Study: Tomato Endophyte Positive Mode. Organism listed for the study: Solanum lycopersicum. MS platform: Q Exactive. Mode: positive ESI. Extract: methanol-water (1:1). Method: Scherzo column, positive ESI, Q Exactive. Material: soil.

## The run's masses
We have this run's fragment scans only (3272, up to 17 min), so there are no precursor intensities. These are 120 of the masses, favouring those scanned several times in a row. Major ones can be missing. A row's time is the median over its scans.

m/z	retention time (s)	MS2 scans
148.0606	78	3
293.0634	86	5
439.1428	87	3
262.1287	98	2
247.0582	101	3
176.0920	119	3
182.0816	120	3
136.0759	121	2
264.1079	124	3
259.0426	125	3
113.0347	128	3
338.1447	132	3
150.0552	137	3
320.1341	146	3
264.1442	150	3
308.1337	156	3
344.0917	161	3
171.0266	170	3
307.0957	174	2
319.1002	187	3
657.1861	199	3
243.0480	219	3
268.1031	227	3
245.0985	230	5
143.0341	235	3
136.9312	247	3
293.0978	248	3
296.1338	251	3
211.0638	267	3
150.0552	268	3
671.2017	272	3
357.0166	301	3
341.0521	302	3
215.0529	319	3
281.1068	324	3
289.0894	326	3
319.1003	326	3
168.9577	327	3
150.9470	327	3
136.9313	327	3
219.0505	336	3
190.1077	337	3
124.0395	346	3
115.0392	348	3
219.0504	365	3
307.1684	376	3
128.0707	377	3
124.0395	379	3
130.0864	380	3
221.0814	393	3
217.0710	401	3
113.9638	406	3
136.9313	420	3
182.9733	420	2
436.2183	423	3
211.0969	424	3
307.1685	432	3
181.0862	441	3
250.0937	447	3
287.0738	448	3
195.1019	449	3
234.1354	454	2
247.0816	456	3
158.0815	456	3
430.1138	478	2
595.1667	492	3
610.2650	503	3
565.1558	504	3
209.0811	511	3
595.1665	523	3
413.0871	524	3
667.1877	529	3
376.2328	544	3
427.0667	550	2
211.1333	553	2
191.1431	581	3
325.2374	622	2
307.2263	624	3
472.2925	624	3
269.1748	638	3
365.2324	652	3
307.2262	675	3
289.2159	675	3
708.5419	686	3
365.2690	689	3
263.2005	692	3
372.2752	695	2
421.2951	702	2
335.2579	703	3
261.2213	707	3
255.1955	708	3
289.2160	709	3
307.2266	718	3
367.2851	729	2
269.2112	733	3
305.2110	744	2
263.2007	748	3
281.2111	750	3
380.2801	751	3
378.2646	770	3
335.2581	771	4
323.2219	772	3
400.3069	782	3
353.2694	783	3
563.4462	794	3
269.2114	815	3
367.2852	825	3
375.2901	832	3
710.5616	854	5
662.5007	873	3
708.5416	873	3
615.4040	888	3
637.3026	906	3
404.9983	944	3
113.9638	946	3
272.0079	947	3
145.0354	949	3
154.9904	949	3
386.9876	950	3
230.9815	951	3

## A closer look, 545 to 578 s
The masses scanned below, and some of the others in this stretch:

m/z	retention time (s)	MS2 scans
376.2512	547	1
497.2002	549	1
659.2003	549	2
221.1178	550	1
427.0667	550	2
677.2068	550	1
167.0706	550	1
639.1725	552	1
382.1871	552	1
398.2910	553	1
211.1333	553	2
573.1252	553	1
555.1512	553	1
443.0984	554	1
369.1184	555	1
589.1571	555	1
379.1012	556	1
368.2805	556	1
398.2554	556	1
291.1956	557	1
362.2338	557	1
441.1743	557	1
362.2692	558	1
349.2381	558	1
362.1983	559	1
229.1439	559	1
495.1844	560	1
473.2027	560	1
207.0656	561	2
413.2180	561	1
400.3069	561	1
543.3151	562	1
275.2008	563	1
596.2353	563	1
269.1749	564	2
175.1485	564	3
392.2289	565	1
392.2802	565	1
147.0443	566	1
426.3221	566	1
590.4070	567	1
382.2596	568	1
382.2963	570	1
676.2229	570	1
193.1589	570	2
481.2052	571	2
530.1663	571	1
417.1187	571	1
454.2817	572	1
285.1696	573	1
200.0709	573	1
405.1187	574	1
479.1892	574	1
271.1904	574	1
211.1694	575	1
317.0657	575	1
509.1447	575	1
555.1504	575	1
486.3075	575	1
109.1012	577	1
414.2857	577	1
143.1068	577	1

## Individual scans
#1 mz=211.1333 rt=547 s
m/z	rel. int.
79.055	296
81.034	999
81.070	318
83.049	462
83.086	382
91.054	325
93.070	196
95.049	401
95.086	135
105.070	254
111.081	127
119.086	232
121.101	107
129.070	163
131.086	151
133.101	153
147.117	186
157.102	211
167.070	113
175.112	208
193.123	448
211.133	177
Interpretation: The ion is C12H19O3+.
Candidates for C12H18O3 [M+H]+, with the chance of each:
- 2-furan-octanoic acid, O=C(O)CCCCCCCc1ccco1 0.47
- not listed 0.53

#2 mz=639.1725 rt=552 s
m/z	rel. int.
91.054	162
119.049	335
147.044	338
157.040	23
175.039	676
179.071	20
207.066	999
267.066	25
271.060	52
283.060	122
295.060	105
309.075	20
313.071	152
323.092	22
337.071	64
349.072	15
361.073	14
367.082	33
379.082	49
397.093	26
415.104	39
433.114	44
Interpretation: Assigned product ions: 207.066 C11H11O4+, 175.039 C10H7O3+. [M+H]+ of C32H30O14; a weak lead is COc1cc(C=CC(=O)OC2C(c3c(O)cc4oc(-c5ccc(O)cc5)cc(=O)c4c3O)OC(CO)C(O)C2O)cc(OC)c1O or something close to it.
Candidates for C32H30O14 [M+H]+, with the chance of each:
- COc1cc(C=CC(=O)OC2C(c3c(O)cc4oc(-c5ccc(O)cc5)cc(=O)c4c3O)OC(CO)C(O)C2O)cc(OC)c1O 0.35
- COc1cc(C=CC(=O)Oc2cc3oc(-c4ccc(O)cc4)cc(=O)c3c(O)c2C2OC(CO)C(O)C(O)C2O)cc(OC)c1O 0.04
- COc1cc(C=CC(=O)OCC2OC(c3c(O)cc4oc(-c5ccc(O)cc5)cc(=O)c4c3O)C(O)C(O)C2O)cc(OC)c1O (in silico) 0.03
- not listed 0.58

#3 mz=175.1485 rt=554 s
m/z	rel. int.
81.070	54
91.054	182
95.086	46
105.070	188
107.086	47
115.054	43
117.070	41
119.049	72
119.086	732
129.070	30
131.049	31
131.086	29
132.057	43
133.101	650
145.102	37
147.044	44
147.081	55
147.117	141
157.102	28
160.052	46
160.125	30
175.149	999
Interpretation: Peaks explained: 147.117 C11H15+, 119.086 C9H11+, 107.086 C8H11+, 105.070 C8H9+, 91.054 C7H7+, 81.070 C6H9+. The ion is C13H19+.
Candidates for C13H20O [M+H-H2O]+, with the chance of each:
- 2,5,5-trimethyl-1,3,6,7-tetrahydronaphthalen-2-ol, CC1(O)CC=C2C(=CCCC2(C)C)C1 0.12
- CC1=CC2=CC(O)CC(C)(C)C2CC1 (in silico) 0.03
- not listed 0.85

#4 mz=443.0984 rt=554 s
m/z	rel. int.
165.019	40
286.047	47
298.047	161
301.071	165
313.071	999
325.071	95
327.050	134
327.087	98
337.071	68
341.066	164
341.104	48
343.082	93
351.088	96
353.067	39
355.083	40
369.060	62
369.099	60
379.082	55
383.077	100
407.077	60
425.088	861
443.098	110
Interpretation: Peaks explained: 425.088 C22H17O9+, 383.077 C20H15O8+, 341.066 C18H13O7+, 327.050 C17H11O7+, 313.071 C17H13O6+, 301.071 C16H13O6+. C22H19O10+; most likely C22H18O10 as [M+H]+. No structure assigned.

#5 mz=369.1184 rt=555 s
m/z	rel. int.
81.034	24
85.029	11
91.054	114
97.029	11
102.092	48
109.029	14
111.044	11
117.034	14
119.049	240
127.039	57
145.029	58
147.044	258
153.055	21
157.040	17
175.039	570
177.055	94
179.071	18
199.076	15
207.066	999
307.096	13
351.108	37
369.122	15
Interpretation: Assigned ions: 207.066 C11H11O4+, 175.039 C10H7O3+, 147.044 C9H7O2+, 119.049 C8H7O+. The ion is C17H21O9+.

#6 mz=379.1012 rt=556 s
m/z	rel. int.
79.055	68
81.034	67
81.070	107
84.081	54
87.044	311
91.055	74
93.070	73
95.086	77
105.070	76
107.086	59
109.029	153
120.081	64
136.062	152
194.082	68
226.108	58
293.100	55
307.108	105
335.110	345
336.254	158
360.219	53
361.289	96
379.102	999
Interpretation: Losses from the precursor: C3H2O3 to 293.100. Fragments with one fitting formula: 136.062 C5H6N5+, 109.029 C6H5O2+, 95.086 C7H11+, 87.044 C4H7O2+, 81.070 C6H9+. Often a marker: 136.062 (protonated adenine); isomers are possible. No formula scored well. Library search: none.

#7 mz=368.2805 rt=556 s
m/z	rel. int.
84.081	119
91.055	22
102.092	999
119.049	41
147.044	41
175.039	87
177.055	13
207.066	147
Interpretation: Assigned ions: 147.044 C9H7O2+, 119.049 C8H7O+, 102.092 C5H12NO+, 84.081 C5H10N+. Best ion formula, uncertain: C21H38NO4+.

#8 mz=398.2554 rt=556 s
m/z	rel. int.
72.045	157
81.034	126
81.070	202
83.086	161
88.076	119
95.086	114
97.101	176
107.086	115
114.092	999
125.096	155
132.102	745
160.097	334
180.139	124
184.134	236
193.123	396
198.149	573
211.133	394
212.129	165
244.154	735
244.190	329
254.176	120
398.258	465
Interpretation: Best ion formula, uncertain: C21H36NO6+. This scan alone may not settle the call.

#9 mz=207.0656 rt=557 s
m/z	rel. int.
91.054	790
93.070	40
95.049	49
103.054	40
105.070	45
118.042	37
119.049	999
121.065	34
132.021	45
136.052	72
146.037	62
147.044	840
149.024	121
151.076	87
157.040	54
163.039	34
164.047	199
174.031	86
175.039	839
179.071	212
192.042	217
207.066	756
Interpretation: Peaks explained: 179.071 C10H11O3+, 175.039 C10H7O3+, 149.024 C8H5O3+, 147.044 C9H7O2+, 119.049 C8H7O+, 91.054 C7H7+. The ion is C11H11O4+.

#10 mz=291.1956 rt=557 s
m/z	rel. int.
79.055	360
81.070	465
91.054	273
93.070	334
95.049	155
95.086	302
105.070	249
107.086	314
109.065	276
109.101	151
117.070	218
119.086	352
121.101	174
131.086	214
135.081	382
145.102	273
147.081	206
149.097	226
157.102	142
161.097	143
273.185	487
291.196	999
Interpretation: Fragment formulas: 273.185 C18H25O2+, 81.070 C6H9+. Level 3: related to the [M+H]+ ion of 8-[3-oxo-2-[(E)-pent-2-enyl]cyclopenten-1-yl]octanoic acid, CCC=CCC1=C(CCCCCCCC(=O)O)CCC1=O, with -H2 (-2.0157 Da). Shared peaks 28, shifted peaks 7. Likely C18H26O3, observed as [M+H]+. Most simply two fewer hydrogens (one more ring or double bond), position undetermined. The formula is firmer than the structure.

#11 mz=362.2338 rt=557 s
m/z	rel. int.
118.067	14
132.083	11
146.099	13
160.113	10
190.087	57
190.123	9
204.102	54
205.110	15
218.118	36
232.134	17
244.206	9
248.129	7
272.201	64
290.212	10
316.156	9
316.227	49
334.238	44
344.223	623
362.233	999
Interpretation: The ion is C21H32NO4+.

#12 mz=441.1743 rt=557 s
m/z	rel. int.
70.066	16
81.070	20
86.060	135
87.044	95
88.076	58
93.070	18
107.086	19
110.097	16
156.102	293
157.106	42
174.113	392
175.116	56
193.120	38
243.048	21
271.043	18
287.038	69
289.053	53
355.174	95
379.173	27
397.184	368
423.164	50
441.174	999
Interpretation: Losses from the precursor: H2O to 423.164, CO2 to 397.184, C3H2O3 to 355.174. The ion is C19H30NaO10+. This scan alone may not settle the call.

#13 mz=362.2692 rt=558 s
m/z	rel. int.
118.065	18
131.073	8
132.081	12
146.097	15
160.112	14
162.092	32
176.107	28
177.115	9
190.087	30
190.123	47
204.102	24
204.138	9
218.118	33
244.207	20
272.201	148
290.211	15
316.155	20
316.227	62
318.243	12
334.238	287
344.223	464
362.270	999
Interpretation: Losses from the precursor: C2H4 to 334.238, C2H6O to 316.227. The ion is C22H36NO3+.

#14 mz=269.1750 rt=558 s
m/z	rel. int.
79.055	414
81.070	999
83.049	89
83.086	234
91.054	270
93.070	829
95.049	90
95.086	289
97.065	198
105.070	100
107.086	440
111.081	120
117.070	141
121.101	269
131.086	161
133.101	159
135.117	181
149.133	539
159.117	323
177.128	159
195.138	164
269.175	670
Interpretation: Fragment formulas: 149.133 C11H17+, 107.086 C8H11+, 93.070 C7H9+, 81.070 C6H9+. The ion is C15H25O4+.

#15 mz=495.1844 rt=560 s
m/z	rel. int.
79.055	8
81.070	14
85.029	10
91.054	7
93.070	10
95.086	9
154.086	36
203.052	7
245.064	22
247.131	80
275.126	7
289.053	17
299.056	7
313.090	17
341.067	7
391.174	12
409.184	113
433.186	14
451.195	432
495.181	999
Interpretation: Losses from the precursor: CO2 to 451.195, C3H2O3 to 409.184. Fragments with one fitting formula: 154.086 C8H12NO2+. No formula scored well. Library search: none.

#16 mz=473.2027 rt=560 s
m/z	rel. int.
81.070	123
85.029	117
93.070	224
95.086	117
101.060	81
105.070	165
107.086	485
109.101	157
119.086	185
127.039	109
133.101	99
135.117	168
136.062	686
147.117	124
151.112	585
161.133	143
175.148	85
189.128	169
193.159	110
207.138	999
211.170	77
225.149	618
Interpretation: Assigned product ions: 225.149 C13H21O3+, 207.138 C13H19O2+. C22H33O11+; most likely C22H32O11 as [M+H]+. No structure assigned.

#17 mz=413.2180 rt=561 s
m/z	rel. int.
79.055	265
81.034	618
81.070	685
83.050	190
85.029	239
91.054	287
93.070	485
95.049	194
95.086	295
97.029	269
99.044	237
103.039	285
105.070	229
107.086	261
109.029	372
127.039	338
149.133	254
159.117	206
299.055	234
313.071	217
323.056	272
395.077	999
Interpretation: Fragments with one fitting formula: 127.039 C6H7O3+, 109.029 C6H5O2+, 93.070 C7H9+, 81.070 C6H9+, 81.034 C5H5O+. No formula scored well. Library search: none.

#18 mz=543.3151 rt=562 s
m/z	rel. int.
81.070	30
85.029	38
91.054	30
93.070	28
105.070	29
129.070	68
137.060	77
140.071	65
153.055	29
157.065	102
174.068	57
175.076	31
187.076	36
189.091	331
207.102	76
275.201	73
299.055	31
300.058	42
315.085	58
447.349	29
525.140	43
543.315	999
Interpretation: Fragments with one fitting formula: 140.071 C7H10NO2+, 129.070 C10H9+, 91.054 C7H7+, 85.029 C4H5O2+, 81.070 C6H9+. No formula scored well. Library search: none.

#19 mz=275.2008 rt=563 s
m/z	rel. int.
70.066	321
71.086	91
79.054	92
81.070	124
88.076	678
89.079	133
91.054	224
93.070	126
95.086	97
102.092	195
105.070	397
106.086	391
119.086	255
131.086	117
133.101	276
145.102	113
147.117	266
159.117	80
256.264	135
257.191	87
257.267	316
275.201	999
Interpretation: Losses from the precursor: H2O to 257.191. Fragments with one fitting formula: 147.117 C11H15+, 119.086 C9H11+, 105.070 C8H9+, 91.054 C7H7+, 70.066 C4H8N+. Often a marker: 91.054 (benzyl or tropylium), 70.066 (proline immonium); isomers are possible. No formula scored well. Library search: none.

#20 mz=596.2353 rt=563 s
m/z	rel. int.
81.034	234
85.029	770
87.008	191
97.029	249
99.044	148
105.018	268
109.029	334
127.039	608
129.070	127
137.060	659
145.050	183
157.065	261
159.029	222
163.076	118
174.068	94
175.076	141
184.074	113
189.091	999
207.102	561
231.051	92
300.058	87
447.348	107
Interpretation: C28H38NO13+; most likely C28H34O13 as [M+NH4]+. No structure assigned.

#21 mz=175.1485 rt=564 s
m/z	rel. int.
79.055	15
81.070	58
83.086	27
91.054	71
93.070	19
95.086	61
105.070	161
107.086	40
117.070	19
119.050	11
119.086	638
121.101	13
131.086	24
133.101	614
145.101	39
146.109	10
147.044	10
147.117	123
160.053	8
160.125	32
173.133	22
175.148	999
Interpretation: Fragments: 147.117 C11H15+, 119.086 C9H11+, 105.070 C8H9+, 91.054 C7H7+. The ion is C13H19+.
Candidates for C13H20O [M+H-H2O]+, with the chance of each:
- 2,5,5-trimethyl-1,3,6,7-tetrahydronaphthalen-2-ol, CC1(O)CC=C2C(=CCCC2(C)C)C1 0.12
- CC1=CC2=CC(O)CC(C)(C)C2CC1 (in silico) 0.03
- not listed 0.85

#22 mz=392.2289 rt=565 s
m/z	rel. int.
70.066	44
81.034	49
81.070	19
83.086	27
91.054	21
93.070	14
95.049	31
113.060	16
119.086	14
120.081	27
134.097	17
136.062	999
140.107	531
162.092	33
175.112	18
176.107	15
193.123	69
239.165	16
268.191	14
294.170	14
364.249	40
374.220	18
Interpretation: Best ion formula, uncertain: C18H34NO8+. Another ion of the same compound would help confirm this.

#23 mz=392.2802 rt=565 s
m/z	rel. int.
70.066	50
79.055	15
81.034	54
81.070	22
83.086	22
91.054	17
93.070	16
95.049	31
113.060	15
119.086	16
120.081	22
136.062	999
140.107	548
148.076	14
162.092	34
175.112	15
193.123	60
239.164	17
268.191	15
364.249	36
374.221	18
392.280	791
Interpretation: Fragments with one fitting formula: 140.107 C8H14NO+, 136.062 C5H6N5+, 81.034 C5H5O+, 70.066 C4H8N+. Often a marker: 136.062 (protonated adenine); isomers are possible. No formula scored well. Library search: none.

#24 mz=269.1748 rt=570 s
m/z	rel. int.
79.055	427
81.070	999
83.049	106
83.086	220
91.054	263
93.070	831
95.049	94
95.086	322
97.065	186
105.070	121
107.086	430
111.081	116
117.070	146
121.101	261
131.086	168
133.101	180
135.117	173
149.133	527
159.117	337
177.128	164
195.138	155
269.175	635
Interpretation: Peaks explained: 149.133 C11H17+, 107.086 C8H11+, 93.070 C7H9+, 81.070 C6H9+. The ion is C15H25O4+.

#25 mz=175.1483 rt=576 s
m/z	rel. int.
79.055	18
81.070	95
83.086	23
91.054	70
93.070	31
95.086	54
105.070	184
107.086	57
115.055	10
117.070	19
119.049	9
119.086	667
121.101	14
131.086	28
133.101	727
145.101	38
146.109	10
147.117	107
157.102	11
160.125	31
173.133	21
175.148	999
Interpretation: Assigned product ions: 147.117 C11H15+, 119.086 C9H11+, 105.070 C8H9+. The ion is C13H19+.
Candidates for C13H20O [M+H-H2O]+, with the chance of each:
- 2,5,5-trimethyl-1,3,6,7-tetrahydronaphthalen-2-ol, CC1(O)CC=C2C(=CCCC2(C)C)C1 0.12
- CC1=CC2=CC(O)CC(C)(C)C2CC1 (in silico) 0.03
- not listed 0.85

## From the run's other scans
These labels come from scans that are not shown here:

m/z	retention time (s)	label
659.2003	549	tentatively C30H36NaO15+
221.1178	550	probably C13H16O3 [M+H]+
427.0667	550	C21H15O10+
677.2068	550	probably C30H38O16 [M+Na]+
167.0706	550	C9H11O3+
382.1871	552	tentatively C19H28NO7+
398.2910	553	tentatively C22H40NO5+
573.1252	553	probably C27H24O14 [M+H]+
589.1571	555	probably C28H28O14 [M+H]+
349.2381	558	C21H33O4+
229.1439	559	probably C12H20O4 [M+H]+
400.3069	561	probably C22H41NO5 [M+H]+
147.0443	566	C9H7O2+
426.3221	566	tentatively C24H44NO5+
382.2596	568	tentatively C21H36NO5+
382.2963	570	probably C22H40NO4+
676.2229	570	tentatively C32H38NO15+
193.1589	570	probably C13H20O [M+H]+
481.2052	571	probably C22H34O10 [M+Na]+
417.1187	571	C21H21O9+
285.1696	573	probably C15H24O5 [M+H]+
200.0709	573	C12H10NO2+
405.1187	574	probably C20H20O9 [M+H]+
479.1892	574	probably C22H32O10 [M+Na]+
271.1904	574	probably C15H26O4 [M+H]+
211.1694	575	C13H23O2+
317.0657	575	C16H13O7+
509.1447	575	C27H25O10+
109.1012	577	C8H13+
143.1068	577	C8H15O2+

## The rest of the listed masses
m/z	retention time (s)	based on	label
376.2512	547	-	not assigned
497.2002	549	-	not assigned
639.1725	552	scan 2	tentatively COc1cc(C=CC(=O)OC2C(c3c(O)cc4oc(-c5ccc(O)cc5)cc(=O)c4c3O)OC(CO)C(O)C2O)cc(OC)c1O or an isomer, C32H30O14 [M+H]+
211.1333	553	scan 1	C12H19O3+
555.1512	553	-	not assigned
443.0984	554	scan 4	probably C22H18O10 [M+H]+
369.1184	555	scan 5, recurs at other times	C17H21O9+ (perhaps background, or a peak's tail)
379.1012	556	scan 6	not assigned
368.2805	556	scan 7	tentatively C21H38NO4+
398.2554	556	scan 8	tentatively C21H36NO6+
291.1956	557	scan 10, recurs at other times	probably C18H26O3 [M+H]+ (perhaps background, or a peak's tail)
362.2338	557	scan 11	C21H32NO4+
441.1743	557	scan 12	probably C19H30NaO10+
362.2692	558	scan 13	C22H36NO3+
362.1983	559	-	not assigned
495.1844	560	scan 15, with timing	probably [M+Na]+ of the molecule that gives 473.2027 (C22H32O11)
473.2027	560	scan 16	probably C22H32O11 [M+H]+
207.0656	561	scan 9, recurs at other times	C11H11O4+ (perhaps background, or a peak's tail)
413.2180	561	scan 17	not assigned
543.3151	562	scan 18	not assigned
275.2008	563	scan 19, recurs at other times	not assigned (perhaps background, or a peak's tail)
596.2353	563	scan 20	probably C28H34O13 [M+NH4]+
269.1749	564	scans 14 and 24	C15H25O4+
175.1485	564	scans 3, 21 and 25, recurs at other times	C13H19+ (perhaps background, or a peak's tail)
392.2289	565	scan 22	tentatively C18H34NO8+
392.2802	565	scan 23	not assigned
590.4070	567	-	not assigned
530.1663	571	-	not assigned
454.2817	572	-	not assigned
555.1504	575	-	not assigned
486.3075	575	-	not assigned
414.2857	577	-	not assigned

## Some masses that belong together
- At 560 s, 2 masses probably come from one molecule, C22H32O11: 473.2027 [M+H]+ and 495.1844 [M+Na]+.